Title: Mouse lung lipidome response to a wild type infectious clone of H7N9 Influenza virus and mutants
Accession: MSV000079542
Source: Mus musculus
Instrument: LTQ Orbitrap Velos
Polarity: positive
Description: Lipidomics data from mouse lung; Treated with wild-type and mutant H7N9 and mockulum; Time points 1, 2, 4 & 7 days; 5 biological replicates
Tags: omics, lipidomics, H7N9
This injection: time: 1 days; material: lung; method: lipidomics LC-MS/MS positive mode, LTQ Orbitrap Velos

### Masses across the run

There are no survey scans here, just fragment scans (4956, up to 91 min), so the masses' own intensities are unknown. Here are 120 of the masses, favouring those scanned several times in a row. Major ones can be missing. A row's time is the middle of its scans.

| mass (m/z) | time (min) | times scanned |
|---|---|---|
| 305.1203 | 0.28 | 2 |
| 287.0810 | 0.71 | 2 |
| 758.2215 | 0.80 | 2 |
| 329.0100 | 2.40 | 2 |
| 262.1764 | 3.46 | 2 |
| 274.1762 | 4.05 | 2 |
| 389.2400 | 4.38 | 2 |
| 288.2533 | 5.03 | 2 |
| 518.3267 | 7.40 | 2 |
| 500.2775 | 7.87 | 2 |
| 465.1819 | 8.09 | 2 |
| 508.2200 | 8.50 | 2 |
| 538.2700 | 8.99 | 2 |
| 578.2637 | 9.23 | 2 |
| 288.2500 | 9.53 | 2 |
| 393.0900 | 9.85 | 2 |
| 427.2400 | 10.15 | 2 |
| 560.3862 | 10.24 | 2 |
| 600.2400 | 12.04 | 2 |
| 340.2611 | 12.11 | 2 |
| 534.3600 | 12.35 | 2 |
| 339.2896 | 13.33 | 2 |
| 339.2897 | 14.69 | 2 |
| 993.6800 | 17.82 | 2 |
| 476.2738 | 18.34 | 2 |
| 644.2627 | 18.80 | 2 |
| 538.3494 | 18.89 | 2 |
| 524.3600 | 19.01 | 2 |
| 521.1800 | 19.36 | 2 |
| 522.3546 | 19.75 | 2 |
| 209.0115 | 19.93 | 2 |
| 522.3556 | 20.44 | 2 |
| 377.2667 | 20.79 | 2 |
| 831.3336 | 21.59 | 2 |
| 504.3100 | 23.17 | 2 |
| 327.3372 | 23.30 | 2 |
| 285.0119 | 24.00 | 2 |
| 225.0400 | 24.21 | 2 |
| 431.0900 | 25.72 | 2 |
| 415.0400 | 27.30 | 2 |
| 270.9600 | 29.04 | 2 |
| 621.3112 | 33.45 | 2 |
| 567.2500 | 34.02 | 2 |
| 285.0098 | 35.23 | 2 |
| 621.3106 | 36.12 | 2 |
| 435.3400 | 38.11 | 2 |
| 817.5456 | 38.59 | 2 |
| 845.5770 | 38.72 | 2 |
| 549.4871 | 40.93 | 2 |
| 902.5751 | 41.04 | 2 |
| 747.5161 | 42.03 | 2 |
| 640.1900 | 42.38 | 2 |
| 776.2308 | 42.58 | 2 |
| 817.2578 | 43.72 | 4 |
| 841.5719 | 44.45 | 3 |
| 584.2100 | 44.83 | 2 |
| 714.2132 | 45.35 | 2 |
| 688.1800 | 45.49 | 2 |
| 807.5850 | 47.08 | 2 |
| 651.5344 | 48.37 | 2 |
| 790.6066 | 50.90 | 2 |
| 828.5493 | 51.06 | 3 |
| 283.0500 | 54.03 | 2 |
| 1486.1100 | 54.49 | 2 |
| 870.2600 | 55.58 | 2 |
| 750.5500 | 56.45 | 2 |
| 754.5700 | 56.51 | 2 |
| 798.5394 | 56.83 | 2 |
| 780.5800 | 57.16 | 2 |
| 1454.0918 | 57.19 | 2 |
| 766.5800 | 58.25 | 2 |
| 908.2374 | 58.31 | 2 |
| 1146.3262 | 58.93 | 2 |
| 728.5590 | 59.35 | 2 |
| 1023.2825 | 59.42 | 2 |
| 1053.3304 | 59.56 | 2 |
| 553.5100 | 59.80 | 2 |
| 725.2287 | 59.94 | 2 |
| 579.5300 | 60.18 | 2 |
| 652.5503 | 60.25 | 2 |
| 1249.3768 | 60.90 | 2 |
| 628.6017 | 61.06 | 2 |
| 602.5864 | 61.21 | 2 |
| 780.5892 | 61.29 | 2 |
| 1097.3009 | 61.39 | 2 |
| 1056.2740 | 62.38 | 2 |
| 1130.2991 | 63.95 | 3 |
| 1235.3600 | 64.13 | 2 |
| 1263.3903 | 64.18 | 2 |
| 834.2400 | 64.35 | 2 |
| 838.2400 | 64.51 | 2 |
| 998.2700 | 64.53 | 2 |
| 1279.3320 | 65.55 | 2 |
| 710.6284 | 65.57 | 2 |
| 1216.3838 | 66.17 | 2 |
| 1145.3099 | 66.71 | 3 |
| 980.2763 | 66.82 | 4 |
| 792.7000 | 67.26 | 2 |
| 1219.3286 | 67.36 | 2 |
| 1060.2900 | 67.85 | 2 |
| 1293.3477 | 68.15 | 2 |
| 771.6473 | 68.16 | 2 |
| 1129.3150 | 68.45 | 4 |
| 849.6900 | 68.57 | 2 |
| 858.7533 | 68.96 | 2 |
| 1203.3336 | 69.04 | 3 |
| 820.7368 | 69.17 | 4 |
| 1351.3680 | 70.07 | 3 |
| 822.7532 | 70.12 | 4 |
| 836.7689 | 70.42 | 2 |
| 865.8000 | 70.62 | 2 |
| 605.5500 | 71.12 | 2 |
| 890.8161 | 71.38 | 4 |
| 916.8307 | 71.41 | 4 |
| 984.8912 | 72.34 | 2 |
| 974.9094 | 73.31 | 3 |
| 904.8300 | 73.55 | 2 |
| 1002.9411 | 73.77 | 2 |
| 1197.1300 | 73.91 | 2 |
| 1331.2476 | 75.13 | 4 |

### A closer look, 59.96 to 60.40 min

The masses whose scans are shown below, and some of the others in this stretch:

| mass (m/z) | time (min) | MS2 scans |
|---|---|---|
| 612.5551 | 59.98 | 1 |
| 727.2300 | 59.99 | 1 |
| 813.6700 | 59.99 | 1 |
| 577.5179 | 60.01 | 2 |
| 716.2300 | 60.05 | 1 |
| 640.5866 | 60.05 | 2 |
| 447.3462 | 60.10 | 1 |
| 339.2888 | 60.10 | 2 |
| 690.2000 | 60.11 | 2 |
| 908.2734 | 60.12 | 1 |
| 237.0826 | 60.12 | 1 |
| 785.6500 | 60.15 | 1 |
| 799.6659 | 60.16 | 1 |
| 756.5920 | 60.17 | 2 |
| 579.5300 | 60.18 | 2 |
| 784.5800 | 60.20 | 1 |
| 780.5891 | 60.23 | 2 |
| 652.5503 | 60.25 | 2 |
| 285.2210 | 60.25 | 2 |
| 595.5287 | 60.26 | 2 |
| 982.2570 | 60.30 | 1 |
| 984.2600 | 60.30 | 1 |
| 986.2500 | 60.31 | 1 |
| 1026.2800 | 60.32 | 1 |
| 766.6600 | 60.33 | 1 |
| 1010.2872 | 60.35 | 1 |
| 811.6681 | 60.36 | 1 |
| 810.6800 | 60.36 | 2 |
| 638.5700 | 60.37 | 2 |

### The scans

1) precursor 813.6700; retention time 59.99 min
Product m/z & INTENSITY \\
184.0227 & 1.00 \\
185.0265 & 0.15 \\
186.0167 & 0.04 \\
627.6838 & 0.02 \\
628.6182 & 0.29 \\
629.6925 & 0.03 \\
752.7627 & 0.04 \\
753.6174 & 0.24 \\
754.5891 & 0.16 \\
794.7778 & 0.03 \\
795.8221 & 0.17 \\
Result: Tentative composition C45H93N2NaO6P+. The selected precursor is its M+2 isotope peak.

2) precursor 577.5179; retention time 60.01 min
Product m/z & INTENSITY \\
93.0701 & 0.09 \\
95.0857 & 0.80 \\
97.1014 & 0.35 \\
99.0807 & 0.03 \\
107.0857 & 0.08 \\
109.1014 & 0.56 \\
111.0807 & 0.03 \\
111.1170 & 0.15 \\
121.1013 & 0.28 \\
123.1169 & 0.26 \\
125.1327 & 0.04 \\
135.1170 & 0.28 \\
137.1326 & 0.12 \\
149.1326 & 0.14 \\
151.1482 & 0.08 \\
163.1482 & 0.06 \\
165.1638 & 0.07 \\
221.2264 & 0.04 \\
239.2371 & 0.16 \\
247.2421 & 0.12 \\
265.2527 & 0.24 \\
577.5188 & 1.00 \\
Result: The ion is C37H69O4+. Confidence 1.00. Likely class: Glycerolipids.
Peak assignments: 577.5188 C37H69O4+ precursor; 265.2527 C18H33O+; 247.2421 C18H31+; 239.2371 C16H31O+; 221.2264 C16H29+; 165.1638 C12H21+; 163.1482 C12H19+; 151.1482 C11H19+; 149.1326 C11H17+; 137.1326 C10H17+; 135.1170 C10H15+; 125.1327 C9H17+; 123.1169 C9H15+; 121.1013 C9H13+; 111.1170 C8H15+; 109.1014 C8H13+; 107.0857 C8H11+; 97.1014 C7H13+; 95.0857 C7H11+; 93.0701 C7H9+

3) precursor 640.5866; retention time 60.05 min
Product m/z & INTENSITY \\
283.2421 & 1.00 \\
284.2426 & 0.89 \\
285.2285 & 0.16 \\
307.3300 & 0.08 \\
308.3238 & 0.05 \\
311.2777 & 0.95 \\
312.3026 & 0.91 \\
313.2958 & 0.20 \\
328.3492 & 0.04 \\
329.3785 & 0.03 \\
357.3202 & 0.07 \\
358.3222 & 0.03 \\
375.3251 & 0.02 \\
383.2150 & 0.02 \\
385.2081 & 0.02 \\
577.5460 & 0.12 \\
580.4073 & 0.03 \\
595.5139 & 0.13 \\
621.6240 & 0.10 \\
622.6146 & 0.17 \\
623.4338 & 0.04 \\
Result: Tentative composition C39H78NO5+.

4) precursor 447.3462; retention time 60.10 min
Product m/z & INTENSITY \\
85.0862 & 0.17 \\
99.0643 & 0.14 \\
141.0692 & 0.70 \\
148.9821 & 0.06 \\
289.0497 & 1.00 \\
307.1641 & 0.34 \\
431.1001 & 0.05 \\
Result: Tentative composition C28H47O4+. A better scan would help confirm this. Some main peaks are unassigned, so the spectrum may be mixed.

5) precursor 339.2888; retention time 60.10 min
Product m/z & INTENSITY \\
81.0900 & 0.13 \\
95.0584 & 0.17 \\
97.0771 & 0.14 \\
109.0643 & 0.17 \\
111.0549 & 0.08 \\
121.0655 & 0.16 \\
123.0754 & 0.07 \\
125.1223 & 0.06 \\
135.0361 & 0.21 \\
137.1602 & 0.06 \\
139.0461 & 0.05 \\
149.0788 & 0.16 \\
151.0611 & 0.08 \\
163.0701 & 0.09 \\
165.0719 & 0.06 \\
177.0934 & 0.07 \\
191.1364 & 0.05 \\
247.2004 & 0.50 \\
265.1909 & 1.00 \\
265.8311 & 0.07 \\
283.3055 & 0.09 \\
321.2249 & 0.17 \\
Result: Tentative composition C21H39O3+. A better scan would help confirm this. Some main peaks are unassigned, so the spectrum may be mixed.

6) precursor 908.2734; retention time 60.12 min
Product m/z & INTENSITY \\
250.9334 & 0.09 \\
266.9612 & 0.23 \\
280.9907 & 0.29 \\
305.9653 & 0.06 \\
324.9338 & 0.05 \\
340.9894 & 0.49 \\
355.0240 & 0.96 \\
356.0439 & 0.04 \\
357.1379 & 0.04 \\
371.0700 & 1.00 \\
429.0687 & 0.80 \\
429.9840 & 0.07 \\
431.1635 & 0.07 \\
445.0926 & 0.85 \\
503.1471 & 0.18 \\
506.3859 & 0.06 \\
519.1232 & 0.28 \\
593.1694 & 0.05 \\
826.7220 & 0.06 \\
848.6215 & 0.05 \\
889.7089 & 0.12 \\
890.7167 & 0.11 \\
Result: Reads as siloxane background ion. A better scan would help confirm this. Confidence 0.93.

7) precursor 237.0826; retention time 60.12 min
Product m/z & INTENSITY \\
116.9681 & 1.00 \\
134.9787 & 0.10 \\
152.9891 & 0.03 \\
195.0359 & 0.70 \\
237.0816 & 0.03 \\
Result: Reads as inorganic or metal-containing ion. Confidence 0.93.

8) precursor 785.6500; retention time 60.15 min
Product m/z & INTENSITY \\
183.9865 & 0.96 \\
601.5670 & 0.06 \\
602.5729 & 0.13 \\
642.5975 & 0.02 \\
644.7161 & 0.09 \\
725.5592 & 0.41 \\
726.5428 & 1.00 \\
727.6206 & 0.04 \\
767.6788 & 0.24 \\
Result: Tentative composition C45H90N2O6P+. A better scan would help confirm this. Some main peaks are unassigned, so the spectrum may be mixed.

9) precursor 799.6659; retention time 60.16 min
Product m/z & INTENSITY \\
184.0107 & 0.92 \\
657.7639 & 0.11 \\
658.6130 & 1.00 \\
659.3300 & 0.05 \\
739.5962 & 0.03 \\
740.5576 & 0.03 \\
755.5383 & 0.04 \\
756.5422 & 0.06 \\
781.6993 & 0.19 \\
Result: The ion is C46H92N2O6P+. A better scan would help confirm this.

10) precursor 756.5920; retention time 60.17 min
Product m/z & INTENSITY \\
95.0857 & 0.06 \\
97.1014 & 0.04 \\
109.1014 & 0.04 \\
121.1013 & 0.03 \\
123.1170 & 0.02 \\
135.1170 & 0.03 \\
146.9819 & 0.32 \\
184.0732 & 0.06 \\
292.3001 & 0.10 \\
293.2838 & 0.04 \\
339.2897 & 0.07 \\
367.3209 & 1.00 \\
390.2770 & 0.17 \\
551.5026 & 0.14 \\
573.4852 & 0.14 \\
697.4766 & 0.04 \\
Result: The ion is C43H83NO7P+. Confidence 0.99. Likely class: Glycerophospholipids.
Peak assignments: 573.4852 C37H65O4+; 551.5026 C35H67O4+; 390.2770 C20H41NO4P+; 367.3209 C23H43O3+; 339.2897 C21H39O3+; 292.3001 C20H38N+; 184.0732 C5H15NO4P+; 109.1014 C8H13+; 97.1014 C7H13+; 95.0857 C7H11+

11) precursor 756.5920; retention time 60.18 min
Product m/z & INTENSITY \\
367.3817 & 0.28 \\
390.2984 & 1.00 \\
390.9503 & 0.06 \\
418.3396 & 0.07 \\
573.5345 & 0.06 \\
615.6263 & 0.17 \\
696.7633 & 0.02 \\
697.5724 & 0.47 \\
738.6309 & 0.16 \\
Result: The ion is C43H83NO7P+. A better scan would help confirm this.

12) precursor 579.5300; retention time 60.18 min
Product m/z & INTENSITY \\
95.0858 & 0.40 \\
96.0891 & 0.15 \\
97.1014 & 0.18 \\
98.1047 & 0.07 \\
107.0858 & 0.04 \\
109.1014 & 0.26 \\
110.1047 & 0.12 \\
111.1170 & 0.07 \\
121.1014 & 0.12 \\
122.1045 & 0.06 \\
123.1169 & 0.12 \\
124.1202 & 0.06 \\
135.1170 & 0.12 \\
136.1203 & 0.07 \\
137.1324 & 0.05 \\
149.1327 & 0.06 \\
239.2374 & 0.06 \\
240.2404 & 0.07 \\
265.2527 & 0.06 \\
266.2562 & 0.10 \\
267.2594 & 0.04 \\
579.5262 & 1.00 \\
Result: By mass alone: 149.1327 C11H17+, 137.1324 C10H17+, 135.1170 C10H15+, 123.1169 C9H15+, 121.1014 C9H13+, 111.1170 C8H15+, 109.1014 C8H13+, 107.0858 C8H11+, 97.1014 C7H13+, 95.0858 C7H11+.

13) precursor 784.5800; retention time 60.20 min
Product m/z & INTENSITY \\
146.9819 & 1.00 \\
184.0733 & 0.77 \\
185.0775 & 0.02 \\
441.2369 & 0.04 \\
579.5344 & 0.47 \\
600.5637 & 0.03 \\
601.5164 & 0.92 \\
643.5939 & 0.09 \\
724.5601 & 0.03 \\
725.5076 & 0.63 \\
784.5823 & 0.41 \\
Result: Tentative composition C42H84NNaO8P+. Confidence 0.63.
Peak assignments: 784.5823 C42H84NNaO8P+ precursor; 725.5076 C39H75NaO8P+ (C3H9N lost); 146.9819 C2H5NaO4P+

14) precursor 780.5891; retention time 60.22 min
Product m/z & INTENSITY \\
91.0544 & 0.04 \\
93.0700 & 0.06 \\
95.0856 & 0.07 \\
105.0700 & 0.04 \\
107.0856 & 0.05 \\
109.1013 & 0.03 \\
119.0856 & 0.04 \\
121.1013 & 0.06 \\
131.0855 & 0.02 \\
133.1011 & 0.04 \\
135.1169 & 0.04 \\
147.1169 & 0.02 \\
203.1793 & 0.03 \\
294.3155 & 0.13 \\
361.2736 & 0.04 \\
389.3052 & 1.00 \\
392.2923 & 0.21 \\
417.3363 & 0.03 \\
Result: The ion is C45H83NO7P+. Confidence 1.00.
Peak assignments: 392.2923 C20H43NO4P+; 389.3052 C25H41O3+; 294.3155 C20H40N+; 135.1169 C10H15+; 121.1013 C9H13+; 119.0856 C9H11+; 107.0856 C8H11+; 95.0856 C7H11+; 93.0700 C7H9+

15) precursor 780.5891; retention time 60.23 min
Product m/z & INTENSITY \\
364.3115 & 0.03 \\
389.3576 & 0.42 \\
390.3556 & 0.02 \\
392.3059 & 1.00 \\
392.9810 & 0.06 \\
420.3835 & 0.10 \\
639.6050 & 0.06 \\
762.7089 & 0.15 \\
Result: The ion is C45H83NO7P+. A better scan would help confirm this. Confidence 0.97.
Peak assignments: 639.6050 C44H79O2+; 420.3835 C27H50NO2+

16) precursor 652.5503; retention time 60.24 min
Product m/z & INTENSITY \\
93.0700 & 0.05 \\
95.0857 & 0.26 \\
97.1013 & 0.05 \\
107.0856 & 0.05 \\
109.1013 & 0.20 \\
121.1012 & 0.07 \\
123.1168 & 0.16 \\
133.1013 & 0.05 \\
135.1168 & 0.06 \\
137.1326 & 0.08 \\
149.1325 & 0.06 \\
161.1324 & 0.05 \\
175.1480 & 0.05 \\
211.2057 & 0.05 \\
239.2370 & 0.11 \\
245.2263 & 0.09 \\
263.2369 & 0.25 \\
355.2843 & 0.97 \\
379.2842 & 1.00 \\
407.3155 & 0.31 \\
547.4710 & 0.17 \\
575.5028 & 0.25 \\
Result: Tentative composition C39H74NO6+.
Peak assignments: 575.5028 C37H67O4+ (C2H7NO2 lost); 547.4710 C35H63O4+; 407.3155 C25H43O4+; 379.2842 C23H39O4+; 355.2843 C21H39O4+; 263.2369 C18H31O+; 245.2263 C18H29+; 239.2370 C16H31O+; 211.2057 C14H27O+; 175.1480 C13H19+; 161.1324 C12H17+; 149.1325 C11H17+; 137.1326 C10H17+; 135.1168 C10H15+; 133.1013 C10H13+; 123.1168 C9H15+; 121.1012 C9H13+; 109.1013 C8H13+; 107.0856 C8H11+; 97.1013 C7H13+; 95.0857 C7H11+; 93.0700 C7H9+

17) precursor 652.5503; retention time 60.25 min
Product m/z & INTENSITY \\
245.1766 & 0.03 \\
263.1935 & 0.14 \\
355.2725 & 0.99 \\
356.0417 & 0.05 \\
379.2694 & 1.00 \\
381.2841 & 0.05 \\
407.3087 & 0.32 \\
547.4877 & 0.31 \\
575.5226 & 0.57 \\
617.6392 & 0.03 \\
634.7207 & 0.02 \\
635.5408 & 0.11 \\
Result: The ion is C39H74NO6+. A better scan would help confirm this.

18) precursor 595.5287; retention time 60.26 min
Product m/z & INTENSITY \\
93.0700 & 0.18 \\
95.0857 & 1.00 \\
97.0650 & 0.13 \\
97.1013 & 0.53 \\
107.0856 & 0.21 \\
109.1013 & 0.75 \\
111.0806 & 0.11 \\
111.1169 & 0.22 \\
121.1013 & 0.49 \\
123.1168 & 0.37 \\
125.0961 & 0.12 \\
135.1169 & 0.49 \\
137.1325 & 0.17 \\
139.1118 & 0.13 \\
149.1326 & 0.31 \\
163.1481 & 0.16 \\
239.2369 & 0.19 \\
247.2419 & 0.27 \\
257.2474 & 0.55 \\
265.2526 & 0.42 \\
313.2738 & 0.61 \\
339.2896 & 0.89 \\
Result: Likely formula C37H70O5 ([M+H]+, ion C37H71O5+). Confidence 1.00. Likely class: Glycerolipids.
Peak assignments: 339.2896 C21H39O3+; 313.2738 C19H37O3+; 265.2526 C18H33O+; 257.2474 C16H33O2+; 247.2419 C18H31+; 239.2369 C16H31O+; 163.1481 C12H19+; 149.1326 C11H17+; 139.1118 C9H15O+; 137.1325 C10H17+; 135.1169 C10H15+; 125.0961 C8H13O+; 123.1168 C9H15+; 121.1013 C9H13+; 111.1169 C8H15+; 111.0806 C7H11O+; 109.1013 C8H13+; 107.0856 C8H11+; 97.1013 C7H13+; 97.0650 C6H9O+; 95.0857 C7H11+; 93.0700 C7H9+

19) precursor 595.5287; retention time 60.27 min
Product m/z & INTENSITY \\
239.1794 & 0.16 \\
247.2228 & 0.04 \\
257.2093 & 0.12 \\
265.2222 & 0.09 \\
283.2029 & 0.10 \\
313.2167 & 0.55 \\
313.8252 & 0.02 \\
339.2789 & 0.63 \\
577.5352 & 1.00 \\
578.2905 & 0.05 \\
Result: Tentative composition C37H71O5+. A better scan would help confirm this. Some main peaks are unassigned, so the spectrum may be mixed.

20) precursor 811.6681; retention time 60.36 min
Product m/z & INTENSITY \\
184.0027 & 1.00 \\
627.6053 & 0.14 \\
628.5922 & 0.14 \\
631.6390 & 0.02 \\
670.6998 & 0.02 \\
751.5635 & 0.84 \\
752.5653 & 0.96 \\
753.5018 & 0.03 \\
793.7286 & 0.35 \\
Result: Tentative composition C45H93N2NaO6P+. A better scan would help confirm this. Some main peaks are unassigned, so the spectrum may be mixed.

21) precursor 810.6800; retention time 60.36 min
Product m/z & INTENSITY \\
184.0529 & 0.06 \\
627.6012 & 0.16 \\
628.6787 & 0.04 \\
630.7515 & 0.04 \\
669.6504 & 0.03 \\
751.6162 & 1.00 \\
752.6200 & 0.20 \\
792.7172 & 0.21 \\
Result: Tentative composition C48H92NO8+. A better scan would help confirm this. Some main peaks are unassigned, so the spectrum may be mixed.

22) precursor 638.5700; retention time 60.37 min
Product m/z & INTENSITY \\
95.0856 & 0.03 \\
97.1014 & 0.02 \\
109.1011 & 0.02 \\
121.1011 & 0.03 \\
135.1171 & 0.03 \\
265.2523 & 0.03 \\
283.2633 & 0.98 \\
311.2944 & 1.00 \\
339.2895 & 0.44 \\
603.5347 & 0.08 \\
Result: diacylglycerol; DG 18:1_18:1; C39H72O5; [M+NH4]+. Double-bond positions are not determined.
Peak assignments: 603.5347 C39H71O4+ (H2O + NH3 lost); 339.2895 C21H39O3+; 311.2944 C20H39O2+; 283.2633 C18H35O2+

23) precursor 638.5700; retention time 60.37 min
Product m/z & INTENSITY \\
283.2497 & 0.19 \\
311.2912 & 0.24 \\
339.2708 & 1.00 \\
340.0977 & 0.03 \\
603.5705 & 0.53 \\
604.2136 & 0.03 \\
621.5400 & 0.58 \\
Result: The ion is C39H76NO5+. A better scan would help confirm this.

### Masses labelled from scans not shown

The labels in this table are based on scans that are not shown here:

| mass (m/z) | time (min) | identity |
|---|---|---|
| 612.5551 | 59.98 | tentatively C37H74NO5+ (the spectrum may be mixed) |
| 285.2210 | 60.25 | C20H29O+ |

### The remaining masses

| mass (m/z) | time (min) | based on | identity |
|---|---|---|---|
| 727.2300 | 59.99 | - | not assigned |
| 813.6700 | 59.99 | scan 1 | perhaps an isotope peak of C45H93N2NaO6P+ |
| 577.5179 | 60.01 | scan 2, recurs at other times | C37H69O4+ (perhaps background, or a peak's tail) |
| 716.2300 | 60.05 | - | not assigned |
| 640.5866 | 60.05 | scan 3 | tentatively C39H78NO5+ |
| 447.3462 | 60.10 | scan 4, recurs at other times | tentatively C28H47O4+ (the spectrum may be mixed) (perhaps background, or a peak's tail) |
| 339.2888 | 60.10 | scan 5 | tentatively C21H39O3+ (the spectrum may be mixed) |
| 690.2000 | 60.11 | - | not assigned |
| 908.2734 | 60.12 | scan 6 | probably a siloxane background ion |
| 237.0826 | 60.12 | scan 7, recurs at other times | probably an inorganic or metal-containing ion (perhaps background, or a peak's tail) |
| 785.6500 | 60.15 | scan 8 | tentatively C45H90N2O6P+ (the spectrum may be mixed) |
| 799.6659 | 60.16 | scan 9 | probably C46H92N2O6P+ |
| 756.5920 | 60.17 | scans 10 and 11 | C43H83NO7P+ |
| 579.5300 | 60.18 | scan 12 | not assigned |
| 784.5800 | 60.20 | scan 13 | tentatively C42H84NNaO8P+ |
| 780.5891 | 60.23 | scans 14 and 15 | C45H83NO7P+ |
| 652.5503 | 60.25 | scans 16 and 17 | tentatively C39H74NO6+ |
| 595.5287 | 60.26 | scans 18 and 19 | probably C37H70O5 [M+H]+ |
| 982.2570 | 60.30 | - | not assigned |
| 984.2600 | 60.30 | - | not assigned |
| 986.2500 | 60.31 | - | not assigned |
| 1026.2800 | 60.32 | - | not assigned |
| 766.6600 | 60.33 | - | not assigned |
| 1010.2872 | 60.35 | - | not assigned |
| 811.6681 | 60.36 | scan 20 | tentatively C45H93N2NaO6P+ (the spectrum may be mixed) |
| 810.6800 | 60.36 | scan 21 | tentatively C48H92NO8+ (the spectrum may be mixed) |
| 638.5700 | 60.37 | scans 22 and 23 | DG 18:1_18:1, C39H72O5 [M+NH4]+ |